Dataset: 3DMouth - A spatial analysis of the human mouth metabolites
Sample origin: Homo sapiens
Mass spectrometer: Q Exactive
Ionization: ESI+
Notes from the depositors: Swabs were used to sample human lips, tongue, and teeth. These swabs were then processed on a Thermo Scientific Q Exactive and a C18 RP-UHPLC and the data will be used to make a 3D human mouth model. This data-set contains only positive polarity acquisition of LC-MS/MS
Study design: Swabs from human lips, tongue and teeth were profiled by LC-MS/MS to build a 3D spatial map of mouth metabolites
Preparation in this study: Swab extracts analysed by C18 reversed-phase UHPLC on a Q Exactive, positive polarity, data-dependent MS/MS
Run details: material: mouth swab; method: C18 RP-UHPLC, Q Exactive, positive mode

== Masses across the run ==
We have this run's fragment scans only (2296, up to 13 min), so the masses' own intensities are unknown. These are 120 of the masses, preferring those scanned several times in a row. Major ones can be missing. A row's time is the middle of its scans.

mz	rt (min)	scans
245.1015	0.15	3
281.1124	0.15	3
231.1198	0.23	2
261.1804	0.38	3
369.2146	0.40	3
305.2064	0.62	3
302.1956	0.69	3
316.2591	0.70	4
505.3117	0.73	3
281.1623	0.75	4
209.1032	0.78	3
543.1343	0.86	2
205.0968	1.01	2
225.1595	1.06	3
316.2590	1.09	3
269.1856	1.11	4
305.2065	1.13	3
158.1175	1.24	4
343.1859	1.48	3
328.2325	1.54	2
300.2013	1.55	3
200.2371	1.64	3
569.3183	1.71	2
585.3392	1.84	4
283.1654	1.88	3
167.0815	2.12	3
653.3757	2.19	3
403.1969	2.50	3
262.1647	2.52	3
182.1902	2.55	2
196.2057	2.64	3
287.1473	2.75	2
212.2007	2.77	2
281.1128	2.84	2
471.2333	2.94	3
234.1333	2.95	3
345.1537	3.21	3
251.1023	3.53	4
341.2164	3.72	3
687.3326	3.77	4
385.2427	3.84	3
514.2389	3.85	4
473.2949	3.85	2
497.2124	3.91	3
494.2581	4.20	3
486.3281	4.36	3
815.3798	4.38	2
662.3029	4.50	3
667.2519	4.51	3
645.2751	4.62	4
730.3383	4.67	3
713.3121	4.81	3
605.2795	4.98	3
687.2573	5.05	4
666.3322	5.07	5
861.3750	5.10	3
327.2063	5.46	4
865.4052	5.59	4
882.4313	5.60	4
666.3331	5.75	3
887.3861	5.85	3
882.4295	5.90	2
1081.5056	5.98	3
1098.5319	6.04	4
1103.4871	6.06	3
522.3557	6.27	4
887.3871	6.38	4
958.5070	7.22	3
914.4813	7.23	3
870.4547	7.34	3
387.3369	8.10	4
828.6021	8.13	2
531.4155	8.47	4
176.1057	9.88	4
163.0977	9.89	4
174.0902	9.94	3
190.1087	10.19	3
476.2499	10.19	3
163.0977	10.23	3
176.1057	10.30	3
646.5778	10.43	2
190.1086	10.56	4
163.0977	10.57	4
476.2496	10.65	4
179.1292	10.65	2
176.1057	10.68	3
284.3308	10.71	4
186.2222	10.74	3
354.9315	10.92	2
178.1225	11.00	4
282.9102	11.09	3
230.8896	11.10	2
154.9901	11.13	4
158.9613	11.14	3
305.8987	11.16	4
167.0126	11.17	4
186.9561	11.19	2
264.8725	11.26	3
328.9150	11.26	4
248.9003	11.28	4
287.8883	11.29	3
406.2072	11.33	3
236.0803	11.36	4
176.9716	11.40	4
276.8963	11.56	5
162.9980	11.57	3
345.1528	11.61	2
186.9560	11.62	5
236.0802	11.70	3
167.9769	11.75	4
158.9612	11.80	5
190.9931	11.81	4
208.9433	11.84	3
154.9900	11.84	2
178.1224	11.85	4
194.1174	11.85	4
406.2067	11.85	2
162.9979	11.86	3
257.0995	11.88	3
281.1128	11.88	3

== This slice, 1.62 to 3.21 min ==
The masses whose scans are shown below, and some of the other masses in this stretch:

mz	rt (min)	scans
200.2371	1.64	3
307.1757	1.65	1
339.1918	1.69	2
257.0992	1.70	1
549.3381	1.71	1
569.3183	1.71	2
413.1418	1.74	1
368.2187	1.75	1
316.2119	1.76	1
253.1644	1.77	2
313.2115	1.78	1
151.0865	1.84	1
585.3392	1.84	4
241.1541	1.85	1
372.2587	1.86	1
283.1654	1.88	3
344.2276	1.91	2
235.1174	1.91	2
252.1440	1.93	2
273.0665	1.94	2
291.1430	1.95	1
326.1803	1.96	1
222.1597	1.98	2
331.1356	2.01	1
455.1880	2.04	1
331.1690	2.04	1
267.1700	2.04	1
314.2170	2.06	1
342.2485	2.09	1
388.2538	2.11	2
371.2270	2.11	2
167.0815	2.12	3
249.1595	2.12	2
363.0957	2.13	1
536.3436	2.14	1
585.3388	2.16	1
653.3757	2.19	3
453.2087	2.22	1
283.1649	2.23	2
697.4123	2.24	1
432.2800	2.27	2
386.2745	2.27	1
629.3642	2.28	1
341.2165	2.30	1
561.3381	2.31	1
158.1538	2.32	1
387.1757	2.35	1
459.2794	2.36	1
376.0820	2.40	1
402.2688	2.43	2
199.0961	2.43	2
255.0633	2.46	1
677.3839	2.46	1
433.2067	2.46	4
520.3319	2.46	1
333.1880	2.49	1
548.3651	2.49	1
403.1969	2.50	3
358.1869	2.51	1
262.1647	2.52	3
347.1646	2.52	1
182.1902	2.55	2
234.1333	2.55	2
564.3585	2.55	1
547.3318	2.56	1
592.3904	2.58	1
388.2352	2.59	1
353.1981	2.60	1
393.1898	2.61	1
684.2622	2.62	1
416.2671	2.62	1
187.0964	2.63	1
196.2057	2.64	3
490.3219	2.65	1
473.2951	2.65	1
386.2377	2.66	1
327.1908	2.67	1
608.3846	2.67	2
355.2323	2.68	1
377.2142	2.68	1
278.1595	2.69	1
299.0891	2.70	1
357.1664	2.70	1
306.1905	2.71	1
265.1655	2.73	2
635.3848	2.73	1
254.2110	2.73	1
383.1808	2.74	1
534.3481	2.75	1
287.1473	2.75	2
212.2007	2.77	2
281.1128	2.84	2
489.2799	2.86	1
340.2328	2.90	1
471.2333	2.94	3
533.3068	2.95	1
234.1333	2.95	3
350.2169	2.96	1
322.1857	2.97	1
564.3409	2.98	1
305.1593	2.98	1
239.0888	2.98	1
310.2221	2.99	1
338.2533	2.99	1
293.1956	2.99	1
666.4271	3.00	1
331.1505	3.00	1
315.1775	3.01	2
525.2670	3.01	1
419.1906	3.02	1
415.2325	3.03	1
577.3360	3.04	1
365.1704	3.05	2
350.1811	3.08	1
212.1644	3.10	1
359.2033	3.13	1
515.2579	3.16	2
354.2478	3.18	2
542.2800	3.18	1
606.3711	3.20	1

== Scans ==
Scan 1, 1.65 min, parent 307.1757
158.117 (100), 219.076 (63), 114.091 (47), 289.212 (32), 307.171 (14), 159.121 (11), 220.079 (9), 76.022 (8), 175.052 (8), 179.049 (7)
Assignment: Low-mass fragments fit 114.091 C6H12NO+. Formula candidates: C15H23N4O3+ 0.24. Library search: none.

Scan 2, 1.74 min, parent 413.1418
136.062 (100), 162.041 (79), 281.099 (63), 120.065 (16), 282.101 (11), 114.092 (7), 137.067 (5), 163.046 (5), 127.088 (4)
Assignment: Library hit: N6-Threonylcarbamoyladenosine; C15H20N6O8; [M+H]+; CC(O)C(NC(=O)Nc1ncnc2c1ncn2C1OC(CO)C(O)C1O)C(=O)O.
Peaks:
  m/z 120.065 C4H10NO3+ (piece *NC(C(=O)O)C(C)O)

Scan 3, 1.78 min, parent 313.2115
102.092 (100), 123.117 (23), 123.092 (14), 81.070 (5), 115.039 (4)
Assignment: Tentative composition C16H29N2O4+.
Peaks:
  m/z 81.070 C6H9+
  m/z 102.092 C5H12NO+
  m/z 115.039 C5H7O3+
  m/z 123.092 C7H11N2+
  m/z 123.117 C9H15+
Candidates for C16H28N2O4 [M+H]+, with the chance of each:
  CN(C)CC(O)COc1cccc(OCC(O)CN(C)C)c1: 0.16
  not listed: 0.84

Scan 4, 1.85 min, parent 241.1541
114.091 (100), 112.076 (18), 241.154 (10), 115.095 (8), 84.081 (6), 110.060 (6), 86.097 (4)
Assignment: C12H21N2O3+; most likely C12H20N2O3 as [M+H]+. No structure assigned.
Peaks:
  m/z 84.081 C5H10N+
  m/z 86.097 C5H12N+
  m/z 110.060 C6H8NO+
  m/z 112.076 C6H10NO+
  m/z 114.091 C6H12NO+
  m/z 241.154 C12H21N2O3+ (precursor)

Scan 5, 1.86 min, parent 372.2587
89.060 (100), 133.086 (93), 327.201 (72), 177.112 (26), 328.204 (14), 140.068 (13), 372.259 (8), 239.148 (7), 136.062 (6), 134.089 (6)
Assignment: C16H38NO8+; most likely C16H34O8 as [M+NH4]+. No structure assigned. Likely class: Organooxygen compounds.
Peaks:
  m/z 89.060 C4H9O2+
  m/z 133.086 C6H13O3+
  m/z 177.112 C8H17O4+
  m/z 239.148 C10H23O6+
  m/z 327.201 C14H31O8+ (loss of C2H7N)
  m/z 372.259 C16H38NO8+ (precursor)
Candidates for C16H34O8 [M+NH4]+, with the chance of each:
  CCOCCOCCOCCOCCOCCOCCOCCO: 0.20
  not listed: 0.80

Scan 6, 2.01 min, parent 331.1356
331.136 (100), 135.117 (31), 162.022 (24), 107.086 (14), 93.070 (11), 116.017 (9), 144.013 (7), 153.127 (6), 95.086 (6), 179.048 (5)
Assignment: C13H24NaO8+; most likely C13H24O8 as [M+Na]+. No structure assigned. This ion alone may not settle the call.
Peaks:
  m/z 93.070 C7H9+
  m/z 95.086 C7H11+
  m/z 107.086 C8H11+
  m/z 135.117 C10H15+
  m/z 153.127 C10H17O+
  m/z 331.136 C13H24NaO8+ (precursor)

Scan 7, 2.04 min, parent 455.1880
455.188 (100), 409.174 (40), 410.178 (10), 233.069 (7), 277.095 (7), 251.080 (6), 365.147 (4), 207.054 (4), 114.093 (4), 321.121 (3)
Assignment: The ion is C20H32NaO10+. This ion alone may not settle the call.

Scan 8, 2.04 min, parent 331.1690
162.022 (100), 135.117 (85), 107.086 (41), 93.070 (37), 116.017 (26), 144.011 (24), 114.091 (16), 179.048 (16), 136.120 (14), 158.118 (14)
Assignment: The ion is C15H27N2O4S+. Likely class: Carboxylic acids and derivatives.
Peaks:
  m/z 93.070 C7H9+
  m/z 107.086 C8H11+
  m/z 114.091 C6H12NO+
  m/z 116.017 C4H6NOS+
  m/z 135.117 C10H15+
  m/z 144.011 C5H6NO2S+
  m/z 158.118 C8H16NO2+
  m/z 162.022 C5H8NO3S+
  m/z 179.048 C5H11N2O3S+

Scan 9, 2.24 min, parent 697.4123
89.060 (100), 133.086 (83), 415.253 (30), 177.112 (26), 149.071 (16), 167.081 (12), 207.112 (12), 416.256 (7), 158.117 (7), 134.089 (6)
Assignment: Low-mass fragments fit 89.060 C4H9O2+. Commonly read as 89.060 (polyethylene glycol unit), though other structures fit. No formula scored well. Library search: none.

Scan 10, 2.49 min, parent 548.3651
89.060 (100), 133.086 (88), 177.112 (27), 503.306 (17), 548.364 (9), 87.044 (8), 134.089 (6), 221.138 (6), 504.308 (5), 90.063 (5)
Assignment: C24H54NO12+; most likely C24H50O12 as [M+NH4]+. No structure assigned.
Peaks:
  m/z 87.044 C4H7O2+
  m/z 89.060 C4H9O2+
  m/z 133.086 C6H13O3+
  m/z 177.112 C8H17O4+
  m/z 221.138 C10H21O5+
  m/z 503.306 C22H47O12+ (loss of C2H7N)
  m/z 548.364 C24H54NO12+ (precursor)
Candidates for C24H50O12 [M+NH4]+, with the chance of each:
  CCOCCOCCOCCOCCOCCOCCOCCOCCOCCOCCOCCO (in silico): 0.13
  not listed: 0.87

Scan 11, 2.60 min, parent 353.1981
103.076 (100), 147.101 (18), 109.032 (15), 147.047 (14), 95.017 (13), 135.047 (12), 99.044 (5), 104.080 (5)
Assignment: Low-mass fragments fit 103.076 C5H11O2+, 99.044 C5H7O2+. Formula candidates: C16H33O6S+ 0.14. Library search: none.

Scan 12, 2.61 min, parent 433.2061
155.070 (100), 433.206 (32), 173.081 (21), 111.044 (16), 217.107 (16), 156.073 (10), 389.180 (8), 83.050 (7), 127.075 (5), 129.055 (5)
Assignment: Tentatively 1,4,7,14,17,20-hexaoxacyclohexacosane-8,13,21,26-tetrone, O=C1CCCCC(=O)OCCOCCOC(=O)CCCCC(=O)OCCOCCO1 (C20H32O10, [M+H]+).
Peaks:
  m/z 83.050 C5H7O+
  m/z 111.044 C6H7O2+
  m/z 127.075 C7H11O2+
  m/z 129.055 C6H9O3+
  m/z 173.081 C8H13O4+
  m/z 217.107 C10H17O5+
  m/z 389.180 C18H29O9+ (loss of C2H4O)
  m/z 433.206 C20H33O10+ (precursor)
Candidates for C20H32O10 [M+H]+, with the chance of each:
  1,4,7,14,17,20-hexaoxacyclohexacosane-8,13,21,26-tetrone, O=C1CCCCC(=O)OCCOCCOC(=O)CCCCC(=O)OCCOCCO1: 0.67
  not listed: 0.33

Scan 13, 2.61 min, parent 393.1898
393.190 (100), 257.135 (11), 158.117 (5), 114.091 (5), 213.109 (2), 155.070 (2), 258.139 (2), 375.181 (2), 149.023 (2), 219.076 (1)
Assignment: Losses from the precursor: H2O to 375.181. Low-mass fragments fit 114.091 C6H12NO+. No formula scored well. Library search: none.

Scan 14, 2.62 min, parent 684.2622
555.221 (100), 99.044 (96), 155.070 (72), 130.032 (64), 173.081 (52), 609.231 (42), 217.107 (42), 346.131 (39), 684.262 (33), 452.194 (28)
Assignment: Tentative composition C27H46N3O15S+.
Peaks:
  m/z 99.044 C5H7O2+
  m/z 130.032 C5H8NOS+
  m/z 173.081 C8H13O4+
  m/z 217.107 C10H17O5+
  m/z 346.131 C15H24NO6S+
  m/z 555.221 C22H39N2O12S+
  m/z 609.231 C25H41N2O13S+ (loss of C2H5NO2)
  m/z 684.262 C27H46N3O15S+ (precursor)
Candidates for C27H45N3O15S [M+H]+, with the chance of each:
  NC(CCC(=O)NC(CSCCC(=O)OCCOCCOCCOCCOC(=O)CCCCC(=O)O)C(=O)NCC(=O)O)C(=O)O (in silico): 0.20
  not listed: 0.80

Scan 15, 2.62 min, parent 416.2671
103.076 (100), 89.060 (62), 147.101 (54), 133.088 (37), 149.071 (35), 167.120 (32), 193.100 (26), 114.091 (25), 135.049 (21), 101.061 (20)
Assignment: Low-mass fragments fit 114.091 C6H12NO+, 103.076 C5H11O2+, 89.060 C4H9O2+. Commonly read as 89.060 (polyethylene glycol unit), though other structures fit. No formula scored well. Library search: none.

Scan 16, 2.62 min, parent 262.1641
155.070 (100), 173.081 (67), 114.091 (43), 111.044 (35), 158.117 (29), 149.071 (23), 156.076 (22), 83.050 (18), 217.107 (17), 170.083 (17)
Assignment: C12H24NO5+; most likely C12H23NO5 as [M+H]+. No structure assigned.
Peaks:
  m/z 83.050 C5H7O+
  m/z 111.044 C6H7O2+
  m/z 114.091 C6H12NO+
  m/z 158.117 C8H16NO2+
  m/z 173.081 C8H13O4+ (loss of C4H11NO)
  m/z 217.107 C10H17O5+ (loss of C2H7N)

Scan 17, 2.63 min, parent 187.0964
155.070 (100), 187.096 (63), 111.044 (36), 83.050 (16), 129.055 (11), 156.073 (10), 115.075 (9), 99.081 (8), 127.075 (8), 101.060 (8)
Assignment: The ion is C9H15O4+.
Peaks:
  m/z 83.050 C5H7O+
  m/z 99.081 C6H11O+ (loss of C3H4O3)
  m/z 101.060 C5H9O2+ (loss of C4H6O2)
  m/z 111.044 C6H7O2+ (loss of C3H8O2)
  m/z 115.075 C6H11O2+ (loss of C3H4O2)
  m/z 127.075 C7H11O2+ (loss of C2H4O2)
  m/z 129.055 C6H9O3+ (loss of C3H6O)
  m/z 187.096 C9H15O4+ (precursor)

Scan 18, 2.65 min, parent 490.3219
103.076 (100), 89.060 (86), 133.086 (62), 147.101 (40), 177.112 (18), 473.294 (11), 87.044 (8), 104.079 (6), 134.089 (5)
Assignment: [M+NH4]+ of C21H44O11, probably COCCOCCOCCOCCOCCOCCOCCOCCOCCOCCO.
Peaks:
  m/z 87.044 C4H7O2+
  m/z 89.060 C4H9O2+
  m/z 103.076 C5H11O2+ (piece *CCOCCOC)
  m/z 133.086 C6H13O3+
  m/z 147.101 C7H15O3+ (piece *CCOCCOCCOC)
  m/z 177.112 C8H17O4+
  m/z 473.294 C21H45O11+ (loss of NH3)
Candidates for C21H44O11 [M+NH4]+, with the chance of each:
  COCCOCCOCCOCCOCCOCCOCCOCCOCCOCCO: 0.75
  not listed: 0.25

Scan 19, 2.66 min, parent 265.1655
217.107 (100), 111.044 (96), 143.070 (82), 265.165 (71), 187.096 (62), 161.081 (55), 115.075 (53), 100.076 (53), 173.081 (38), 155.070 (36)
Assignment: Tentative composition C13H21N4O2+. A better scan would help confirm this.
Peaks:
  m/z 100.076 C5H10NO+
  m/z 111.044 C6H7O2+
  m/z 115.075 C6H11O2+
  m/z 265.165 C13H21N4O2+ (precursor)

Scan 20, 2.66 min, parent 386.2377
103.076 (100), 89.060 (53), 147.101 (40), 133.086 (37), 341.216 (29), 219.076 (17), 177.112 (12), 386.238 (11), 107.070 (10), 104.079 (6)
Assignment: C16H36NO9+; most likely C16H32O9 as [M+NH4]+. No structure assigned. Likely class: Carboxylic acids and derivatives.
Peaks:
  m/z 89.060 C4H9O2+
  m/z 103.076 C5H11O2+
  m/z 107.070 C4H11O3+
  m/z 133.086 C6H13O3+
  m/z 147.101 C7H15O3+
  m/z 177.112 C8H17O4+
  m/z 341.216 C15H33O8+ (loss of CH3NO)
  m/z 386.238 C16H36NO9+ (precursor)
Candidates for C16H32O9 [M+NH4]+, with the chance of each:
  COCCOCCOCCOCCOCCOCCOCCOC=O: 0.49
  COCCOCCOCCOCCOCCOCCOCCC(=O)O: 0.17
  not listed: 0.34

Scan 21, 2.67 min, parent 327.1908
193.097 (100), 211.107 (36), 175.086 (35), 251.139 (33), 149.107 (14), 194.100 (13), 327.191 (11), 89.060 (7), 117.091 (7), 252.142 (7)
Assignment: Low-mass fragments fit 149.107 C9H13N2+, 89.060 C4H9O2+. Formula candidates: C16H27N2O5+ 0.41. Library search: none.

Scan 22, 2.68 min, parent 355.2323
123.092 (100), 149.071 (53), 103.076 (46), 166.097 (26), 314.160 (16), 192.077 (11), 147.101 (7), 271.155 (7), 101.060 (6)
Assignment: The ion is C16H35O8+. Much of the strong signal is not assigned to this ion.

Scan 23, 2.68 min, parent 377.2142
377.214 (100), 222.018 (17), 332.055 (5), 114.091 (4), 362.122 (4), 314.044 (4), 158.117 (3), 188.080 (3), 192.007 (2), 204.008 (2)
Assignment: Tentative composition C16H34NaO8+. This ion alone may not settle the call.

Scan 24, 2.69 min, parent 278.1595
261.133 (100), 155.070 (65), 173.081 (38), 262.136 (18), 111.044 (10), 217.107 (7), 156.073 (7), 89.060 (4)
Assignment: Tentatively 1,4,7,10-tetraoxacyclohexadecane-11,16-dione, O=C1CCCCC(=O)OCCOCCOCCO1 (C12H20O6, [M+NH4]+).
Peaks:
  m/z 89.060 C4H9O2+
  m/z 111.044 C6H7O2+
  m/z 173.081 C8H13O4+
  m/z 217.107 C10H17O5+ (loss of C2H7NO)
  m/z 261.133 C12H21O6+ (loss of NH3)
Candidates for C12H20O6 [M+NH4]+, with the chance of each:
  1,4,7,10-tetraoxacyclohexadecane-11,16-dione, O=C1CCCCC(=O)OCCOCCOCCO1: 0.61
  not listed: 0.39

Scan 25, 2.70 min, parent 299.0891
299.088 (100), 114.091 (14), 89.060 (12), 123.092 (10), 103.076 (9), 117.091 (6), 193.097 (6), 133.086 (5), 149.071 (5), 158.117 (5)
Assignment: Comes out with scan 24, and the two masses fit one molecule, C12H20O6, as [M+NH4]+ there and [M+K]+ here. The ion is then C12H20KO6+.

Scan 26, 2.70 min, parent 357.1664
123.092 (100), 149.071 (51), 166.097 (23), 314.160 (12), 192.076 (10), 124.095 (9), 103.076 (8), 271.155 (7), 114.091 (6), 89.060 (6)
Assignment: Tentative composition C17H21N6O3+.
Peaks:
  m/z 103.076 C5H11O2+
  m/z 114.091 C6H12NO+
  m/z 123.092 C7H11N2+
  m/z 149.071 C8H9N2O+
  m/z 166.097 C8H12N3O+
  m/z 192.076 C9H10N3O2+
  m/z 271.155 C15H19N4O+ (loss of C2H2N2O2)
  m/z 314.160 C16H20N5O2+ (loss of HNCO)

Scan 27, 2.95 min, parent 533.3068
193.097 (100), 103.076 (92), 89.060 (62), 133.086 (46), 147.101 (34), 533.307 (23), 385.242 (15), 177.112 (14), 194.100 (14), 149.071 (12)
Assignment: Low-mass fragments fit 103.076 C5H11O2+, 89.060 C4H9O2+. Commonly read as 89.060 (polyethylene glycol unit), though other structures fit. No formula scored well. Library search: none.

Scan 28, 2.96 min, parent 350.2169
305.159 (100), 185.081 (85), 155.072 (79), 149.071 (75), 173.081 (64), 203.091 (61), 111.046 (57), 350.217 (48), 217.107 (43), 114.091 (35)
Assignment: Losses from the precursor: C2H7N to 305.159. Low-mass fragments fit 114.091 C6H12NO+. No formula scored well. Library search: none.

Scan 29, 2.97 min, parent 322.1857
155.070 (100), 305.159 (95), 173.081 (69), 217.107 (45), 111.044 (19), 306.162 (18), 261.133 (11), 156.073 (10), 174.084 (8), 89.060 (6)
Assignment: Tentatively 1,4,7,10,13-pentaoxacyclononadecane-14,19-dione, O=C1CCCCC(=O)OCCOCCOCCOCCO1 (C14H24O7, [M+NH4]+).
Peaks:
  m/z 89.060 C4H9O2+
  m/z 111.044 C6H7O2+
  m/z 173.081 C8H13O4+
  m/z 217.107 C10H17O5+
  m/z 261.133 C12H21O6+ (loss of C2H7NO)
  m/z 305.159 C14H25O7+ (loss of NH3)
Candidates for C14H24O7 [M+NH4]+, with the chance of each:
  1,4,7,10,13-pentaoxacyclononadecane-14,19-dione, O=C1CCCCC(=O)OCCOCCOCCOCCO1: 0.53
  not listed: 0.47

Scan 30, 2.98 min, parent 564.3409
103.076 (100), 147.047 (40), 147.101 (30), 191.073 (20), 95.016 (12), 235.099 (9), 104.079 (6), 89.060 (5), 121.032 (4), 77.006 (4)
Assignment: Tentative composition C24H54NO11S+.
Peaks:
  m/z 77.006 C2H5OS+
  m/z 89.060 C4H9O2+
  m/z 95.016 C2H7O2S+
  m/z 103.076 C5H11O2+
  m/z 121.032 C4H9O2S+
  m/z 147.047 C6H11O2S+
  m/z 147.101 C7H15O3+

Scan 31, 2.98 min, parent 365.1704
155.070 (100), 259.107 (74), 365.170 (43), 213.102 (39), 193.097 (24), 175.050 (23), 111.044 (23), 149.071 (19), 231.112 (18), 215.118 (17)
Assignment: C18H25N2O6+; most likely C18H24N2O6 as [M+H]+. No structure assigned.
Peaks:
  m/z 111.044 C6H7O2+
  m/z 149.071 C8H9N2O+
  m/z 175.050 C9H7N2O2+
  m/z 193.097 C10H13N2O2+
  m/z 213.102 C13H13N2O+
  m/z 215.118 C13H15N2O+
  m/z 231.112 C13H15N2O2+
  m/z 259.107 C14H15N2O3+
  m/z 365.170 C18H25N2O6+ (precursor)

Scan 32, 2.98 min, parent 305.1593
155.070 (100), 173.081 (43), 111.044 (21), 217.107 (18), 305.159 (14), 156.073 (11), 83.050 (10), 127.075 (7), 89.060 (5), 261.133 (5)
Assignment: Elutes with scan 29, and together they fit one molecule, C14H24O7, as [M+NH4]+ there and [M+H]+ here. The ion is then C14H25O7+.
Peaks:
  m/z 83.050 C5H7O+
  m/z 89.060 C4H9O2+
  m/z 111.044 C6H7O2+
  m/z 127.075 C7H11O2+
  m/z 173.081 C8H13O4+
  m/z 217.107 C10H17O5+ (loss of C4H8O2)
  m/z 261.133 C12H21O6+ (loss of C2H4O)
  m/z 305.159 C14H25O7+ (precursor)
Candidates, with the chance of each:
  1,4,7,10,13-pentaoxacyclononadecane-14,19-dione, O=C1CCCCC(=O)OCCOCCOCCOCCO1 as [M+H]+: 0.37
  bis[2-(2-hydroxyethoxy)ethyl] hexanedioate, O=C(CCCCC(=O)OCCOCCO)OCCOCCO as [M+H-H2O]+: 0.08
  not listed: 0.55

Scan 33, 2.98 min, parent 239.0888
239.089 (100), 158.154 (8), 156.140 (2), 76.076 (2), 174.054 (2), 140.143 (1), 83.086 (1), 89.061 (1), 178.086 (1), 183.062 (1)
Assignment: The ion is C10H16NaO5+. This ion alone may not settle the call.

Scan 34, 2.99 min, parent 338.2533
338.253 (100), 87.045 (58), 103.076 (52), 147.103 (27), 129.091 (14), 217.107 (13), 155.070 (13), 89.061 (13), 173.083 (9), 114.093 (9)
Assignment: Tentative composition C16H36NO6+. A better scan would help confirm this.
Peaks:
  m/z 87.045 C4H7O2+
  m/z 103.076 C5H11O2+
  m/z 129.091 C7H13O2+
  m/z 338.253 C16H36NO6+ (precursor)

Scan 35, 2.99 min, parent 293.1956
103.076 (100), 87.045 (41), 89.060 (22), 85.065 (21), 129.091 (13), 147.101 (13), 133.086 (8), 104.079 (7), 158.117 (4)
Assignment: C14H29O6+; most likely C14H28O6 as [M+H]+. No structure assigned.
Peaks:
  m/z 85.065 C5H9O+
  m/z 87.045 C4H7O2+
  m/z 89.060 C4H9O2+
  m/z 103.076 C5H11O2+
  m/z 129.091 C7H13O2+
  m/z 133.086 C6H13O3+
  m/z 147.101 C7H15O3+
Candidates for C14H28O6 [M+H]+, with the chance of each:
  C=CCOCCOCCOCCOCCOCCOC: 0.47
  2,12-dimethyl-1,4,7,10,13,16-hexaoxacyclooctadecane, CC1COCCOCCOCC(C)OCCOCCO1: 0.03
  not listed: 0.50

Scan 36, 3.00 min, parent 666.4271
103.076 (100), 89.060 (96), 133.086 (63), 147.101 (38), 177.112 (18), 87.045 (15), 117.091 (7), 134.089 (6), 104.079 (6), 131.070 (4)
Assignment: [M+NH4]+ of C29H60O15, probably COCCOCCOCCOCCOCCOCCOCCOCCOCCOCCOCCOCCOCCOCCO. Likely class: Organooxygen compounds.
Peaks:
  m/z 87.045 C4H7O2+
  m/z 89.060 C4H9O2+
  m/z 103.076 C5H11O2+ (piece *CCOCCOC)
  m/z 117.091 C6H13O2+
  m/z 131.070 C6H11O3+
  m/z 133.086 C6H13O3+
  m/z 147.101 C7H15O3+ (piece *CCOCCOCCOC)
  m/z 177.112 C8H17O4+
Candidates for C29H60O15 [M+NH4]+, with the chance of each:
  COCCOCCOCCOCCOCCOCCOCCOCCOCCOCCOCCOCCOCCOCCO: 0.72
  not listed: 0.28

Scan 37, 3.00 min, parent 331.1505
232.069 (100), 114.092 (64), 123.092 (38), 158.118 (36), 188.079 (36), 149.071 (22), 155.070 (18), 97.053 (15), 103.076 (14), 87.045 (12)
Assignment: Appears at about the same time as scan 35, and the two masses fit one molecule, C14H28O6, as [M+H]+ there and [M+K]+ here. From this scan alone: Low-mass fragments fit 123.092 C7H11N2+, 114.092 C6H12NO+, 103.076 C5H11O2+. No formula scored well. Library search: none.

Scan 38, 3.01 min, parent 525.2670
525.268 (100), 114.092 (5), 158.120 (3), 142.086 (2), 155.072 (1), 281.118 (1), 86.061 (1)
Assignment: Tentative composition C22H46KO11+. This ion alone may not settle the call.

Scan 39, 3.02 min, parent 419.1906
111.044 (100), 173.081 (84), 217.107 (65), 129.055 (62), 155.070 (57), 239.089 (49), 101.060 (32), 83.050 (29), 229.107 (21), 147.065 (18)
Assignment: C19H31O10+; most likely C19H30O10 as [M+H]+. No structure assigned.
Peaks:
  m/z 83.050 C5H7O+
  m/z 101.060 C5H9O2+
  m/z 111.044 C6H7O2+
  m/z 129.055 C6H9O3+
  m/z 147.065 C6H11O4+
  m/z 173.081 C8H13O4+
  m/z 217.107 C10H17O5+
  m/z 229.107 C11H17O5+

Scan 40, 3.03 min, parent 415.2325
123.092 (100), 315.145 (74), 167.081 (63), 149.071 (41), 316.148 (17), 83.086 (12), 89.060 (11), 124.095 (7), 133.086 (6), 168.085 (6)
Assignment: Tentative composition C22H31N4O4+.
Peaks:
  m/z 83.086 C6H11+
  m/z 123.092 C7H11N2+
  m/z 149.071 C8H9N2O+
  m/z 167.081 C8H11N2O2+
  m/z 315.145 C16H19N4O3+

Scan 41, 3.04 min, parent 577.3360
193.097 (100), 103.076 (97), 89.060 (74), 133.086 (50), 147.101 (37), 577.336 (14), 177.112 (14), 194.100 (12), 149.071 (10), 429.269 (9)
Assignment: Low-mass fragments fit 103.076 C5H11O2+, 89.060 C4H9O2+. Commonly read as 89.060 (polyethylene glycol unit), though other structures fit. No formula scored well. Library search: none.

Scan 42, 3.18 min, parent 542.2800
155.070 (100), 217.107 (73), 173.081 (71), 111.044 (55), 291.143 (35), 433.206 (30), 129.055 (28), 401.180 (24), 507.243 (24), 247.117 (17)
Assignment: C23H44NO13+; most likely C23H40O13 as [M+NH4]+. No structure assigned.
Peaks:
  m/z 111.044 C6H7O2+
  m/z 129.055 C6H9O3+
  m/z 173.081 C8H13O4+
  m/z 217.107 C10H17O5+
  m/z 247.117 C11H19O6+
  m/z 291.143 C13H23O7+
  m/z 433.206 C20H33O10+
  m/z 507.243 C23H39O12+ (loss of H2O + NH3)

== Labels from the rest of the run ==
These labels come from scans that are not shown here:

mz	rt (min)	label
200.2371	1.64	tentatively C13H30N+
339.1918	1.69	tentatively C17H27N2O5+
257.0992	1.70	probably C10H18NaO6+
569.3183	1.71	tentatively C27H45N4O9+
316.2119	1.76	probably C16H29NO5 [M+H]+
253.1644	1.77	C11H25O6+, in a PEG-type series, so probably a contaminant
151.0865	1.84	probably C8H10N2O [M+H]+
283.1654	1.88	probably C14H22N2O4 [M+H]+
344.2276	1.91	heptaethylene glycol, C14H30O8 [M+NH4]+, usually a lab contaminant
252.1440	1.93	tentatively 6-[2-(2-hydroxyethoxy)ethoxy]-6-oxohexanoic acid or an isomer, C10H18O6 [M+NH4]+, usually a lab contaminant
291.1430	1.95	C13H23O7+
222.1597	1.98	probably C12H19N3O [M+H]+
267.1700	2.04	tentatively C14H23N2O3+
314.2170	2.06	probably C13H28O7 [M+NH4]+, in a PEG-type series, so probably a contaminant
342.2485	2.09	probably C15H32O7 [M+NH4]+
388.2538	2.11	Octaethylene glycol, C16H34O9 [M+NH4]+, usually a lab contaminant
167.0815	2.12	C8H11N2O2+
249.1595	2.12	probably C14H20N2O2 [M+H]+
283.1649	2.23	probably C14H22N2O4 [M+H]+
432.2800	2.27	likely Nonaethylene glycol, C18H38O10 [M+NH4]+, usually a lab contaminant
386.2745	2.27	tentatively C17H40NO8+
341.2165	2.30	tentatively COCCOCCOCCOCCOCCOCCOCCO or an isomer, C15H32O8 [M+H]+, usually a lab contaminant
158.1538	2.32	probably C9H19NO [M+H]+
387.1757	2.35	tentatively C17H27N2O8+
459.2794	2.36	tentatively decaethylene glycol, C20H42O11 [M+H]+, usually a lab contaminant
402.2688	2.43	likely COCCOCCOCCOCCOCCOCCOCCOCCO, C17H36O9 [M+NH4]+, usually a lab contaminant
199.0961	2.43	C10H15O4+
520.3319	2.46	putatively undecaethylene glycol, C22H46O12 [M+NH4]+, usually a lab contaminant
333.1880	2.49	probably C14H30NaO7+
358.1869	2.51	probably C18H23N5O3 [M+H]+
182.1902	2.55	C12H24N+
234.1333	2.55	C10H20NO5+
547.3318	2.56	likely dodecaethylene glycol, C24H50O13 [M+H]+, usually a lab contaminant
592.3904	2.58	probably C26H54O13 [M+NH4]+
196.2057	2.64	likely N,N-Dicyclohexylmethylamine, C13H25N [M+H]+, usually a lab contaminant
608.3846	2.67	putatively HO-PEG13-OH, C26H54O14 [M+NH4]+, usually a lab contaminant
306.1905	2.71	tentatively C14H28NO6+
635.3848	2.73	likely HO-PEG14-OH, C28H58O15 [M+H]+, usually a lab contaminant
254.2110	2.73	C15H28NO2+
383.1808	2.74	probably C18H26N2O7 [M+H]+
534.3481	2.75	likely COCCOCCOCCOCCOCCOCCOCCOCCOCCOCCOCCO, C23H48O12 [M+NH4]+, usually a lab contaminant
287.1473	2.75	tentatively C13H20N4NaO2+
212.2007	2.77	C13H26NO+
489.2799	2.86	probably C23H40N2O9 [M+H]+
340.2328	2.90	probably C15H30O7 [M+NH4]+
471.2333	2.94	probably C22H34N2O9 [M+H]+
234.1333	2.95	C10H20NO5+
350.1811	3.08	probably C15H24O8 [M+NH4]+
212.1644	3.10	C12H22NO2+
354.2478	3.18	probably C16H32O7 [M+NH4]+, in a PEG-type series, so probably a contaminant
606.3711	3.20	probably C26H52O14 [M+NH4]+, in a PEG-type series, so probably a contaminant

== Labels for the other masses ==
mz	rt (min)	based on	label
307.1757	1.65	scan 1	unassigned
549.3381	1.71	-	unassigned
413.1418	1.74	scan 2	putatively N6-Threonylcarbamoyladenosine, C15H20N6O8 [M+H]+
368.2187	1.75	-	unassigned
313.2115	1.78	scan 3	tentatively C16H29N2O4+
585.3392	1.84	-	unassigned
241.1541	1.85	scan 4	probably C12H20N2O3 [M+H]+
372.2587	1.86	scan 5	probably C16H34O8 [M+NH4]+
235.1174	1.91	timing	probably [M+H]+ of the molecule that gives 252.1440 (C10H18O6), usually a lab contaminant
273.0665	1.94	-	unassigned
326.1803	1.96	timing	probably [M+NH4]+ of the molecule that gives 331.1356 (C13H24O8)
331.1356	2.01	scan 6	probably C13H24O8 [M+Na]+
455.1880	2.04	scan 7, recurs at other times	probably C20H32NaO10+ (perhaps background, or a peak's tail)
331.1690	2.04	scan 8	C15H27N2O4S+
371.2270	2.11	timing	probably [M+H]+ of the molecule that gives 388.2538 (Octaethylene glycol), usually a lab contaminant
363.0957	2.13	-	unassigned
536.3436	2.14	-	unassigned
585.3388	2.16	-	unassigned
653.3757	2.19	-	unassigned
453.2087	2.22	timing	probably [M+K]+ of the molecule that gives 432.2800 (likely Nonaethylene glycol), usually a lab contaminant
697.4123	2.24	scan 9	unassigned
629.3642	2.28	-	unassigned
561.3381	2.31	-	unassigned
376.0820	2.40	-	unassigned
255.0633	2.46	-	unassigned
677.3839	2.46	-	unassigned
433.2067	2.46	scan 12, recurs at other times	tentatively 1,4,7,14,17,20-hexaoxacyclohexacosane-8,13,21,26-tetrone, C20H32O10 [M+H]+, usually a lab contaminant (perhaps background, or a peak's tail)
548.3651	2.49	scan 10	probably C24H50O12 [M+NH4]+
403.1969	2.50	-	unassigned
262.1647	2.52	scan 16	probably C12H23NO5 [M+H]+
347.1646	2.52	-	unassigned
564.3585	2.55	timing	probably [M+NH4]+ of the molecule that gives 547.3318 (likely dodecaethylene glycol), usually a lab contaminant
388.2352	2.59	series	probably a PEG-type polymer or detergent, in a series 44.026 Da apart in neutral mass
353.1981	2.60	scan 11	unassigned
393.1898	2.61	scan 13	unassigned
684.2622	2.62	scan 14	tentatively C27H46N3O15S+
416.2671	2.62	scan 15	unassigned
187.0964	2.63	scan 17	C9H15O4+
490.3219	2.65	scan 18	likely COCCOCCOCCOCCOCCOCCOCCOCCOCCOCCO, C21H44O11 [M+NH4]+, usually a lab contaminant
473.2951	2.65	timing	probably [M+H]+ of the molecule that gives 490.3219 (likely COCCOCCOCCOCCOCCOCCOCCOCCOCCOCCO), usually a lab contaminant
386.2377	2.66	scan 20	probably C16H32O9 [M+NH4]+, in a PEG-type series, so probably a contaminant
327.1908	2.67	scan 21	unassigned
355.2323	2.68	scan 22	probably C16H35O8+ (the spectrum may be mixed)
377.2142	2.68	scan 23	tentatively C16H34NaO8+
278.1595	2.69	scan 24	tentatively 1,4,7,10-tetraoxacyclohexadecane-11,16-dione, C12H20O6 [M+NH4]+, usually a lab contaminant
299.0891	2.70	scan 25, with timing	probably [M+K]+ of the molecule that gives 278.1595 (tentatively 1,4,7,10-tetraoxacyclohexadecane-11,16-dione), usually a lab contaminant
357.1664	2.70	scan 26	tentatively C17H21N6O3+
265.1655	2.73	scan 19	tentatively C13H21N4O2+
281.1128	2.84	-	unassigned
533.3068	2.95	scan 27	unassigned
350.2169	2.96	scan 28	unassigned
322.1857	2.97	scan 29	tentatively 1,4,7,10,13-pentaoxacyclononadecane-14,19-dione, C14H24O7 [M+NH4]+, usually a lab contaminant
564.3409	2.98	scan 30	tentatively C24H54NO11S+, in a PEG-type series, so probably a contaminant
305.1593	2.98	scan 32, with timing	probably [M+H]+ of the molecule that gives 322.1857 (C14H24O7), usually a lab contaminant
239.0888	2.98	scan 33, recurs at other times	probably C10H16NaO5+ (perhaps background, or a peak's tail)
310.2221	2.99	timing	probably [M+NH4]+ of the molecule that gives 293.1956 (C14H28O6), in a PEG-type series, so probably a contaminant
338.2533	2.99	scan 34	tentatively C16H36NO6+, in a PEG-type series, so probably a contaminant
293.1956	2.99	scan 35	probably C14H28O6 [M+H]+, in a PEG-type series, so probably a contaminant
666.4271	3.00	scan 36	likely COCCOCCOCCOCCOCCOCCOCCOCCOCCOCCOCCOCCOCCOCCO, C29H60O15 [M+NH4]+, usually a lab contaminant
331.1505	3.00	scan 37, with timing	probably [M+K]+ of the molecule that gives 293.1956 (C14H28O6), in a PEG-type series, so probably a contaminant
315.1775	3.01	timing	probably [M+Na]+ of the molecule that gives 293.1956 (C14H28O6), in a PEG-type series, so probably a contaminant
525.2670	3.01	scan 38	tentatively C22H46KO11+, in a PEG-type series, so probably a contaminant
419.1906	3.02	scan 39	probably C19H30O10 [M+H]+
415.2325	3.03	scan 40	tentatively C22H31N4O4+
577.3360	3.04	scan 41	unassigned
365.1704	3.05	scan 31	probably C18H24N2O6 [M+H]+
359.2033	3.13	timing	probably [M+Na]+ of the molecule that gives 354.2478 (C16H32O7), in a PEG-type series, so probably a contaminant
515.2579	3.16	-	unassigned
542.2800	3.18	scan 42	probably C23H40O13 [M+NH4]+

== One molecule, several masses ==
- At 1.93 min, 2 masses probably come from one molecule, tentatively 6-[2-(2-hydroxyethoxy)ethoxy]-6-oxohexanoic acid or an isomer (C10H18O6), usually a lab contaminant: 252.1440 [M+NH4]+ and 235.1174 [M+H]+.
- At 2.01 min, 2 masses probably come from one molecule, C13H24O8: 331.1356 [M+Na]+ and 326.1803 [M+NH4]+.
- At 2.11 min, 2 masses probably come from one molecule, Octaethylene glycol (C16H34O9), usually a lab contaminant: 388.2538 [M+NH4]+ and 371.2270 [M+H]+.
- At 2.27 min, 2 masses probably come from one molecule, likely Nonaethylene glycol (C18H38O10), usually a lab contaminant: 432.2800 [M+NH4]+ and 453.2087 [M+K]+.
- At 2.56 min, 2 masses probably come from one molecule, likely dodecaethylene glycol (C24H50O13), usually a lab contaminant: 547.3318 [M+H]+ and 564.3585 [M+NH4]+.
- At 2.65 min, 2 masses probably come from one molecule, likely COCCOCCOCCOCCOCCOCCOCCOCCOCCOCCO (C21H44O11), usually a lab contaminant: 490.3219 [M+NH4]+ and 473.2951 [M+H]+.
- At 2.69 min, 2 masses probably come from one molecule, tentatively 1,4,7,10-tetraoxacyclohexadecane-11,16-dione (C12H20O6), usually a lab contaminant: 278.1595 [M+NH4]+ and 299.0891 [M+K]+.
- At 2.97 min, 2 masses probably come from one molecule, tentatively 1,4,7,10,13-pentaoxacyclononadecane-14,19-dione (C14H24O7), usually a lab contaminant: 322.1857 [M+NH4]+ and 305.1593 [M+H]+.
- At 2.99 min, 4 masses probably come from one molecule, C14H28O6, in a PEG-type series, so probably a contaminant: 293.1956 [M+H]+, 315.1775 [M+Na]+, 310.2221 [M+NH4]+ and 331.1505 [M+K]+.
- At 3.18 min, 2 masses probably come from one molecule, C16H32O7, in a PEG-type series, so probably a contaminant: 354.2478 [M+NH4]+ and 359.2033 [M+Na]+.